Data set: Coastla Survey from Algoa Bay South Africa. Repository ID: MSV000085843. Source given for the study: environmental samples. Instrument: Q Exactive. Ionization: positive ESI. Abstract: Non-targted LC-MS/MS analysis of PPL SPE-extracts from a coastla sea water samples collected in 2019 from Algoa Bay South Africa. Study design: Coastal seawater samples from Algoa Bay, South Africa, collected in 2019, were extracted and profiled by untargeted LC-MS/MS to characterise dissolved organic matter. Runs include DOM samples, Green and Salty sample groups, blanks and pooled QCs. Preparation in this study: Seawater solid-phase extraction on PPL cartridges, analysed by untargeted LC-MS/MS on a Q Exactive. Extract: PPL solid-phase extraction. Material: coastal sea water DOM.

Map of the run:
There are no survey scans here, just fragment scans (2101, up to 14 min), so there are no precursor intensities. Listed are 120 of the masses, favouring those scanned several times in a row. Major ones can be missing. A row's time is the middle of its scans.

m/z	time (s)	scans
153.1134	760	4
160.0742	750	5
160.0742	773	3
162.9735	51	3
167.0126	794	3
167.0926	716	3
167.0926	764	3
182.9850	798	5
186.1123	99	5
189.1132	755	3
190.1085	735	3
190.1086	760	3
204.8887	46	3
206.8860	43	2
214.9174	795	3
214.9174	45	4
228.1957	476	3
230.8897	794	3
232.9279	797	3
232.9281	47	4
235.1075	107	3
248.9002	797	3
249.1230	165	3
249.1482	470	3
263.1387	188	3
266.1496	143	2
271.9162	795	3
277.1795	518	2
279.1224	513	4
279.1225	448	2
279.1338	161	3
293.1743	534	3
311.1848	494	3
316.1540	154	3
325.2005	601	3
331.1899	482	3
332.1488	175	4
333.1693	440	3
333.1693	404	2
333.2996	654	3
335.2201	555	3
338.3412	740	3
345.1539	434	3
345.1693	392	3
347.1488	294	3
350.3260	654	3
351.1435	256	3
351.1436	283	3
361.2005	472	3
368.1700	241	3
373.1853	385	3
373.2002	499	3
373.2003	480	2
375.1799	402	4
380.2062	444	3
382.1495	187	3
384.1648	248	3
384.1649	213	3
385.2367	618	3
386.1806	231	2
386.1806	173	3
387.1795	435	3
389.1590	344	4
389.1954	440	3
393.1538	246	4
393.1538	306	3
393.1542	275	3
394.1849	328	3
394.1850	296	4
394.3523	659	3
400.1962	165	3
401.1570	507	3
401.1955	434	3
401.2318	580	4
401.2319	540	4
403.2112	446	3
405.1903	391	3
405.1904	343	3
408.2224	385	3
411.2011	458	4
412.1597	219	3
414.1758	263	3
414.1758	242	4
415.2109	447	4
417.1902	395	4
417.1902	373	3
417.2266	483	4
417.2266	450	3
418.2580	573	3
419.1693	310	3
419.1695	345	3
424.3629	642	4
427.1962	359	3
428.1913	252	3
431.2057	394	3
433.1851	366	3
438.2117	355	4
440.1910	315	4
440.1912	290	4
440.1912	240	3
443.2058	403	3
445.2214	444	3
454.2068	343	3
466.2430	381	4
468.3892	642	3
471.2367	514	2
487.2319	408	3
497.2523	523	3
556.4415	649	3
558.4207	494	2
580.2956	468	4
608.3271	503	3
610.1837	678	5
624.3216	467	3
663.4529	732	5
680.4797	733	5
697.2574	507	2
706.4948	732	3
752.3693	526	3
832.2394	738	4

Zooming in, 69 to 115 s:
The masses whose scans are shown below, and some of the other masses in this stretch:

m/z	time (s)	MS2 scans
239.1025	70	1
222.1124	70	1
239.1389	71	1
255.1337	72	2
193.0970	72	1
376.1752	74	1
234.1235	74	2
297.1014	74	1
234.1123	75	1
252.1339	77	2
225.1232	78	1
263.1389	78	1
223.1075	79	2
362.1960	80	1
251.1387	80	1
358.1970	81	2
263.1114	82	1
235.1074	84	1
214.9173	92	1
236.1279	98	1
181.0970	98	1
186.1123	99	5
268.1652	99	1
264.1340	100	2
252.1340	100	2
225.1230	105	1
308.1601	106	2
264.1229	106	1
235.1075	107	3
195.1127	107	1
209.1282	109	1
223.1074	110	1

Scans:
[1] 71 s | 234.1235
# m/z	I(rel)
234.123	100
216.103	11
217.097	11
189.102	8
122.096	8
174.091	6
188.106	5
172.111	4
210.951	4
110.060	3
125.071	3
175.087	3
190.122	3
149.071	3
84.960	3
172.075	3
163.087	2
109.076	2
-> Mass differences fit NH3 to 217.097, CH3NO to 189.102. By mass alone: 172.075 C11H10NO+, 163.087 C9H11N2O+, 149.071 C8H9N2O+, 125.071 C6H9N2O+, 122.096 C8H12N+, 110.060 C6H8NO+, 109.076 C6H9N2+. No formula scored well. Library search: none.

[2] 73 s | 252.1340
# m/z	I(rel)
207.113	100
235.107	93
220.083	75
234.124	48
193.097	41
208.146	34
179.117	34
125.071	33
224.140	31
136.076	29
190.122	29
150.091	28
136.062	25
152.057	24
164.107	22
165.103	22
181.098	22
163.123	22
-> Mass differences fit NH3 to 235.107, H2O to 234.124, CO2 to 208.146, CH3NO to 207.113. By mass alone: 165.103 C9H13N2O+, 164.107 C10H14NO+, 163.123 C10H15N2+, 136.076 C8H10NO+, 125.071 C6H9N2O+. No formula scored well. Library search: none.

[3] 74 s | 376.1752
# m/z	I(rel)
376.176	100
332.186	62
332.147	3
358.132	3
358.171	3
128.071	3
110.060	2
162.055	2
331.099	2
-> Mass differences fit CO2 to 332.186. Formula candidates: C20H26NO6+ 0.75. If C20H26NO6+: peaks explained: 332.186 C19H26NO4+, 128.071 C6H10NO2+. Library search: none.

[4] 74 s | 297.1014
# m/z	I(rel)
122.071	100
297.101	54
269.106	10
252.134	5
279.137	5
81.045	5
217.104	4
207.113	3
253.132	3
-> The ion is C12H17N4O3S+. (p = 0.98). Class: Diazines.
Peak formulas, by exact mass:
  297.101 C12H17N4O3S+ (precursor)
  269.106 C11H17N4O2S+ (CO lost)
  122.071 C6H8N3+
  81.045 C4H5N2+

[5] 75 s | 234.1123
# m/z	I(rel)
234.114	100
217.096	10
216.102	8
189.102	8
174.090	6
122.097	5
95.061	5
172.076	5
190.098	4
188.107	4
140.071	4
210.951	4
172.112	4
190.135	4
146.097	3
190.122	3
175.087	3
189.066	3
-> Tentative composition C13H16NO3+.

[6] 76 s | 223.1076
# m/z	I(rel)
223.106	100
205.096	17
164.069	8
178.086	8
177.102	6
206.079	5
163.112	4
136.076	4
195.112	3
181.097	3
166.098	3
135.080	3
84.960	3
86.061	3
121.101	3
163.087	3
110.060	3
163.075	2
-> Mass differences fit CO to 195.112, C2H2O to 181.097, CH3NO to 178.086, CH2O2 to 177.102. By mass alone: 166.098 C8H12N3O+, 136.076 C8H10NO+, 135.080 C9H11O+, 121.101 C9H13+, 110.060 C6H8NO+, 86.061 C4H8NO+. No formula scored well. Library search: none.

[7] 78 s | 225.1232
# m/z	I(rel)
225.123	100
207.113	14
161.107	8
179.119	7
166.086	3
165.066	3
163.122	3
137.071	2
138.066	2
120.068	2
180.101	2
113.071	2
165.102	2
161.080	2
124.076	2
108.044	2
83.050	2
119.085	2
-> Likely formula C11H16N2O3 ([M+H]+, ion C11H17N2O3+). (p = 0.84).
Peak formulas, by exact mass:
  225.123 C11H17N2O3+ (precursor)
  207.113 C11H15N2O2+ (H2O lost)
  180.101 C10H14NO2+ (CH3NO lost)
  179.119 C10H15N2O+ (CH2O2 lost)
  166.086 C9H12NO2+ (C2H5NO lost)
  165.102 C9H13N2O+ (C2H4O2 lost)
  165.066 C8H9N2O2+ (C3H8O lost)
  163.122 C10H15N2+ (CH2O3 lost)
  161.107 C10H13N2+ (CH2O2 + H2O lost)
  137.071 C7H9N2O+ (C4H8O2 lost)
  124.076 C7H10NO+
  120.068 C7H8N2+•
  119.085 C9H11+
  113.071 C5H9N2O+
  108.044 C6H6NO+
  83.050 C5H7O+

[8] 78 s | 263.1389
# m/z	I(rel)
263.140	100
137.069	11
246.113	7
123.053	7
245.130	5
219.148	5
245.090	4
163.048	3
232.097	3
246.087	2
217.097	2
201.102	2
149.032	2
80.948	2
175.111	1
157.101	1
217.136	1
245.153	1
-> Tentative composition C14H19N2O3+.

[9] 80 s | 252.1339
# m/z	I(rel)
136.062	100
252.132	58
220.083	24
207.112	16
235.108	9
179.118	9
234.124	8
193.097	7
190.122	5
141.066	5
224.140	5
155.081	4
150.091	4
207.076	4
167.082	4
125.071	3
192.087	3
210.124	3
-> Mass differences fit CH3NO to 207.112. No formula scored well. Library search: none.

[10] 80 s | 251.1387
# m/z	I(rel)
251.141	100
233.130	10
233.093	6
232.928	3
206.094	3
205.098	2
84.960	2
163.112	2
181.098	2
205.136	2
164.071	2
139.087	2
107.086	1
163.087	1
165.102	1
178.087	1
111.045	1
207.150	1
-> Tentative composition C13H19N2O3+. (p = 0.68).
Peak formulas, by exact mass:
  251.141 C13H19N2O3+ (precursor)
  233.130 C13H17N2O2+ (H2O lost)
  207.150 C12H19N2O+ (CO2 lost)
  206.094 C12H14O3+•
  205.098 C11H13N2O2+ (C2H6O lost)
  181.098 C9H13N2O2+ (C4H6O lost)
  178.087 C10H12NO2+ (C3H7NO lost)
  165.102 C9H13N2O+ (C4H6O2 lost)
  164.071 C9H10NO2+ (C4H9NO lost)
  163.112 C11H15O+ (C2H4N2O2 lost)
  163.087 C9H11N2O+ (C4H8O2 lost)
  139.087 C7H11N2O+
  111.045 C6H7O2+
  107.086 C8H11+

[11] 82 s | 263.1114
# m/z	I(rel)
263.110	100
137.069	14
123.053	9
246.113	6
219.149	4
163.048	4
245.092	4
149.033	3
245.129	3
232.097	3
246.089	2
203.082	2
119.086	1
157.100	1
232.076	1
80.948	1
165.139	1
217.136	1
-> By mass alone: 119.086 C9H11+. No formula scored well. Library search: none.

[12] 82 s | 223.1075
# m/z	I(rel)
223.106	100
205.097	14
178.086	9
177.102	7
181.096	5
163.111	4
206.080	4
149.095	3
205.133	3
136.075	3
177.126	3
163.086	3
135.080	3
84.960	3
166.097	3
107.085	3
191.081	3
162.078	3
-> Mass differences fit H2O to 205.097, CH3NO to 178.086, CH2O2 to 177.102, C2H4O2 to 163.086. By mass alone: 166.097 C8H12N3O+, 162.078 C7H8N5+, 107.085 C8H11+. No formula scored well. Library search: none.

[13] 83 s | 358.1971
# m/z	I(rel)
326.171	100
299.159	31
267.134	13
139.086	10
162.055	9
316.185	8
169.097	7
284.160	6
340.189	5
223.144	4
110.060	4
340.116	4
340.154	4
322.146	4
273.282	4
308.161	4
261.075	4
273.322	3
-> Mass differences fit CH4O to 326.171, C3H9NO2 to 267.134. By mass alone: 169.097 C8H13N2O2+. No formula scored well. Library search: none.

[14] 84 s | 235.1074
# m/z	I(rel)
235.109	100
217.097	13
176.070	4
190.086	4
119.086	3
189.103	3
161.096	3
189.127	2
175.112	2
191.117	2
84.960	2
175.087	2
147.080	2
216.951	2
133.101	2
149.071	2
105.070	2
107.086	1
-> The ion is C12H15N2O3+. (p = 0.99).
Peak formulas, by exact mass:
  235.109 C12H15N2O3+ (precursor)
  217.097 C12H13N2O2+ (H2O lost)
  191.117 C11H15N2O+ (CO2 lost)
  190.086 C11H12NO2+ (CH3NO lost)
  189.103 C11H13N2O+ (CH2O2 lost)
  175.087 C10H11N2O+ (C2H4O2 lost)
  161.096 C11H13O+ (CH2N2O2 lost)
  149.071 C8H9N2O+ (C4H6O2 lost)
  147.080 C10H11O+ (C2H4N2O2 lost)
  133.101 C10H13+
  119.086 C9H11+
  107.086 C8H11+
  105.070 C8H9+

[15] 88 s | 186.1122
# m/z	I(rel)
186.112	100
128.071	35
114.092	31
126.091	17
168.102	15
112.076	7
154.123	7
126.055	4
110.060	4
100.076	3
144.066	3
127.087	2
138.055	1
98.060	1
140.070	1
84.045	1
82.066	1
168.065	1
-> The ion is C9H16NO3+. (p = 0.99).
Peak formulas, by exact mass:
  186.112 C9H16NO3+ (precursor)
  168.102 C9H14NO2+ (H2O lost)
  144.066 C6H10NO3+ (C3H6 lost)
  138.055 C7H8NO2+
  128.071 C6H10NO2+ (C3H6O lost)
  126.091 C7H12NO+ (C2H4O2 lost)
  126.055 C6H8NO2+ (C3H8O lost)
  114.092 C6H12NO+ (C3H4O2 lost)
  112.076 C6H10NO+ (C3H6O2 lost)
  110.060 C6H8NO+ (C3H8O2 lost)
  100.076 C5H10NO+ (C4H6O2 lost)
  98.060 C5H8NO+ (C4H8O2 lost)

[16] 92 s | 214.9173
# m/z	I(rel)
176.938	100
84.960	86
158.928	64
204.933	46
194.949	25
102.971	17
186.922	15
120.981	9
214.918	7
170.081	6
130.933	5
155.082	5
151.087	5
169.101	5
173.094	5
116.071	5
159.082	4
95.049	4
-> Reads as inorganic or metal-containing ion. (p = 0.80)

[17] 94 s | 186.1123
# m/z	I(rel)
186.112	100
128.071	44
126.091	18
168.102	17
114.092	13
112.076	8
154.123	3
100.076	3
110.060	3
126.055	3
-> The ion is C9H16NO3+. (p = 1.00).
Peak formulas, by exact mass:
  186.112 C9H16NO3+ (precursor)
  168.102 C9H14NO2+ (H2O lost)
  128.071 C6H10NO2+ (C3H6O lost)
  126.091 C7H12NO+ (C2H4O2 lost)
  126.055 C6H8NO2+ (C3H8O lost)
  114.092 C6H12NO+ (C3H4O2 lost)
  112.076 C6H10NO+ (C3H6O2 lost)
  110.060 C6H8NO+ (C3H8O2 lost)
  100.076 C5H10NO+ (C4H6O2 lost)

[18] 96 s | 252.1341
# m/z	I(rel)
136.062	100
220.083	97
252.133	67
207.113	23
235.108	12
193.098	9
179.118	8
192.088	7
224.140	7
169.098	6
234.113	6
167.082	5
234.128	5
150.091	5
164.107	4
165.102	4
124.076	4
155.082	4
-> Mass differences fit NH3 to 235.108, CH3NO to 207.113. By mass alone: 169.098 C8H13N2O2+, 167.082 C8H11N2O2+. No formula scored well. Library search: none.

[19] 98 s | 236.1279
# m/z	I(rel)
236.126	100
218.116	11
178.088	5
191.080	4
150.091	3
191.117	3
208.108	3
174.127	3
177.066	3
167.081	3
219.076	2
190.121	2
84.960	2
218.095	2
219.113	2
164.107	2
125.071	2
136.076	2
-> By mass alone: 164.107 C10H14NO+, 150.091 C9H12NO+, 136.076 C8H10NO+. No formula scored well. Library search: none.

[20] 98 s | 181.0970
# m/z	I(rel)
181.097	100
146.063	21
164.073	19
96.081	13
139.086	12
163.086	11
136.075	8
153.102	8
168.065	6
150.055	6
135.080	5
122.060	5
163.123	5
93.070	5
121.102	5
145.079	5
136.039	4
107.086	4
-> Tentative composition C9H13N2O2+.

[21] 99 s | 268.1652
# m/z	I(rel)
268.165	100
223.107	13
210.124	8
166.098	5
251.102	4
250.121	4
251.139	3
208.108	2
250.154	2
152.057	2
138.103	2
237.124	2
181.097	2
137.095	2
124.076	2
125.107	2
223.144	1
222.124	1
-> The ion is C13H22N3O3+. (p = 0.96).
Peak formulas, by exact mass:
  268.165 C13H22N3O3+ (precursor)
  251.139 C13H19N2O3+ (NH3 lost)
  237.124 C12H17N2O3+ (CH5N lost)
  223.144 C12H19N2O2+ (CH3NO lost)
  223.107 C11H15N2O3+ (C2H7N lost)
  222.124 C11H16N3O2+ (C2H6O lost)
  210.124 C10H16N3O2+ (C3H6O lost)
  208.108 C10H14N3O2+ (C3H8O lost)
  181.097 C9H13N2O2+ (C4H9NO lost)
  166.098 C8H12N3O+
  138.103 C7H12N3+
  137.095 C7H11N3+•
  125.107 C7H13N2+
  124.076 C7H10NO+

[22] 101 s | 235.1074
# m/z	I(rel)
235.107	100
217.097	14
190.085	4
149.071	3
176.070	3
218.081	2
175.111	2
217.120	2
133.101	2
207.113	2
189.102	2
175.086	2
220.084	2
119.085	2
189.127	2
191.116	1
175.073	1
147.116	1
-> Mass differences fit NH3 to 218.081, H2O to 217.097, CO to 207.113, CH2O2 to 189.102. Formula candidates: C12H15N2O3+ 0.94. If right, neutral C12H14N2O3, [M+H]+. If C12H15N2O3+: fragment formulas: 217.097 C12H13N2O2+, 207.113 C11H15N2O2+, 189.102 C11H13N2O+, 176.070 C10H10NO2+, 175.086 C10H11N2O+, 149.071 C8H9N2O+, 133.101 C10H13+, 119.085 C9H11+. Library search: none.

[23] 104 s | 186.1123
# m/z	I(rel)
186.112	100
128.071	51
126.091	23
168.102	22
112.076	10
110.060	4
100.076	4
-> The ion is C9H16NO3+. (p = 1.00).
Peak formulas, by exact mass:
  186.112 C9H16NO3+ (precursor)
  168.102 C9H14NO2+ (H2O lost)
  128.071 C6H10NO2+ (C3H6O lost)
  126.091 C7H12NO+ (C2H4O2 lost)
  112.076 C6H10NO+ (C3H6O2 lost)
  110.060 C6H8NO+ (C3H8O2 lost)
  100.076 C5H10NO+ (C4H6O2 lost)

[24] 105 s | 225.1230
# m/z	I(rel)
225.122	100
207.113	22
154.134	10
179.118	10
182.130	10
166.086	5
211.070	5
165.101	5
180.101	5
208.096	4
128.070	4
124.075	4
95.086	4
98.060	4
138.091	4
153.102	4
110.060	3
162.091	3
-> The ion is C11H17N2O3+. (p = 0.99).
Peak formulas, by exact mass:
  225.122 C11H17N2O3+ (precursor)
  207.113 C11H15N2O2+ (H2O lost)
  179.118 C10H15N2O+ (CH2O2 lost)
  166.086 C9H12NO2+ (C2H5NO lost)
  153.102 C8H13N2O+ (C3H4O2 lost)
  138.091 C8H12NO+ (C3H5NO2 lost)
  128.070 C6H10NO2+ (C5H7NO lost)
  124.075 C7H10NO+
  110.060 C6H8NO+
  98.060 C5H8NO+
  95.086 C7H11+

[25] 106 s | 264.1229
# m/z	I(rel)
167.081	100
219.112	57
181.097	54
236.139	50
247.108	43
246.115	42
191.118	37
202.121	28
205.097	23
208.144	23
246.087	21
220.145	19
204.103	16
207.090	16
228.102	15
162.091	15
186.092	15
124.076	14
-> Mass differences fit 2 H2O to 228.102, C2H4O2 to 204.103. By mass alone: 124.076 C7H10NO+. No formula scored well. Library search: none.

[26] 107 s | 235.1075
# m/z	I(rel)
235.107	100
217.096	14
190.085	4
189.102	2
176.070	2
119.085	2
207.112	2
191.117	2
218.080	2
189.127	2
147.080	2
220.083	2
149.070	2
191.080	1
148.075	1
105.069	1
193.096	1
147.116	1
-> Tentative composition C12H15N2O3+. The call may need more than this one scan.

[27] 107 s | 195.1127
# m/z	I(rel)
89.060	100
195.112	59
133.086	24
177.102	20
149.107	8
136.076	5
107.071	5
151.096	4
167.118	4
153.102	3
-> Likely formula C10H14N2O2 ([M+H]+, ion C10H15N2O2+). (p = 0.78).
Peak formulas, by exact mass:
  195.112 C10H15N2O2+ (precursor)
  177.102 C10H13N2O+ (H2O lost)
  149.107 C9H13N2+ (CH2O2 lost)
  136.076 C8H10NO+ (C2H5NO lost)
Ranked candidates for C10H14N2O2 [M+H]+:
  O=C1C2CCCN2C(=O)C2CCCN12, p=11%
  Laccarin, CC(O)=C1C(O)=NC2C1=NCCC2C, p=4%
  something else, p=85%

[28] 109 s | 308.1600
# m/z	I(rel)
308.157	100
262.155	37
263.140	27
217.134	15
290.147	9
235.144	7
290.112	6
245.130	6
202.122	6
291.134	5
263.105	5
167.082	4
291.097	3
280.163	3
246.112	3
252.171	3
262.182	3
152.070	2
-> Mass differences fit NH3 to 291.134, CH3NO to 263.140, CH2O2 to 262.155. Formula candidates: C15H22N3O4+ 0.96. If right, neutral C15H21N3O4, [M+H]+. If C15H22N3O4+: fragment formulas: 291.134 C15H19N2O4+, 263.140 C14H19N2O3+, 262.155 C14H20N3O2+, 252.171 C13H22N3O2+, 235.144 C13H19N2O2+, 217.134 C13H17N2O+, 202.122 C13H16NO+, 167.082 C8H11N2O2+, 152.070 C8H10NO2+. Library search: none.

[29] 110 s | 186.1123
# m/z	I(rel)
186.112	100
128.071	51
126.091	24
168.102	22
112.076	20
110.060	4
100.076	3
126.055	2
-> The ion is C9H16NO3+. (p = 1.00).
Peak formulas, by exact mass:
  186.112 C9H16NO3+ (precursor)
  168.102 C9H14NO2+ (H2O lost)
  128.071 C6H10NO2+ (C3H6O lost)
  126.091 C7H12NO+ (C2H4O2 lost)
  112.076 C6H10NO+ (C3H6O2 lost)
  110.060 C6H8NO+ (C3H8O2 lost)
  100.076 C5H10NO+ (C4H6O2 lost)

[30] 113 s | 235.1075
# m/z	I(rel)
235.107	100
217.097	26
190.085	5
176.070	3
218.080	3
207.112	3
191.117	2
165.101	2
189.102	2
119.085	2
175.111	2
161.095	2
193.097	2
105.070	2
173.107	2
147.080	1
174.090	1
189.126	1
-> Mass differences fit H2O to 217.097. Formula candidates: C12H15N2O3+ 0.79. If right, neutral C12H14N2O3, [M+H]+. If C12H15N2O3+: assigned ions: 217.097 C12H13N2O2+, 193.097 C10H13N2O2+, 189.102 C11H13N2O+, 173.107 C11H13N2+, 147.080 C10H11O+, 119.085 C9H11+, 105.070 C8H9+. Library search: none.

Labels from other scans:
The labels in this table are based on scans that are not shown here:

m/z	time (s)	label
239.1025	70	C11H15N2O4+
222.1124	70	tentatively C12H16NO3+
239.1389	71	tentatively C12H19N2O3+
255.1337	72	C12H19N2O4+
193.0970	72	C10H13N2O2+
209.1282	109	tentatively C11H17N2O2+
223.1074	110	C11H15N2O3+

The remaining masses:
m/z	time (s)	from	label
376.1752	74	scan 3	unassigned
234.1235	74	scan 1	unassigned
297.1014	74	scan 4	C12H17N4O3S+
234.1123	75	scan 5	tentatively C13H16NO3+
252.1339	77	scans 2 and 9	unassigned
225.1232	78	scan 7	probably C11H16N2O3 [M+H]+
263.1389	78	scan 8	tentatively C14H19N2O3+
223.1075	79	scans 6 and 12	unassigned
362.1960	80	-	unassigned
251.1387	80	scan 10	tentatively C13H19N2O3+
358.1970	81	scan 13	unassigned
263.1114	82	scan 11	unassigned
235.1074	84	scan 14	C12H15N2O3+
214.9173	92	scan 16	probably an inorganic or metal-containing ion
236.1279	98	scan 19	unassigned
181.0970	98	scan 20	tentatively C9H13N2O2+
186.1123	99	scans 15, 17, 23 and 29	C9H16NO3+
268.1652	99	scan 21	C13H22N3O3+
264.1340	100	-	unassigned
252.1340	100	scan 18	unassigned
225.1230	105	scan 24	C11H17N2O3+
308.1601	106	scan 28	unassigned
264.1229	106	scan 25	unassigned
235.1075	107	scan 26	tentatively C12H15N2O3+
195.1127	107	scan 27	probably C10H14N2O2 [M+H]+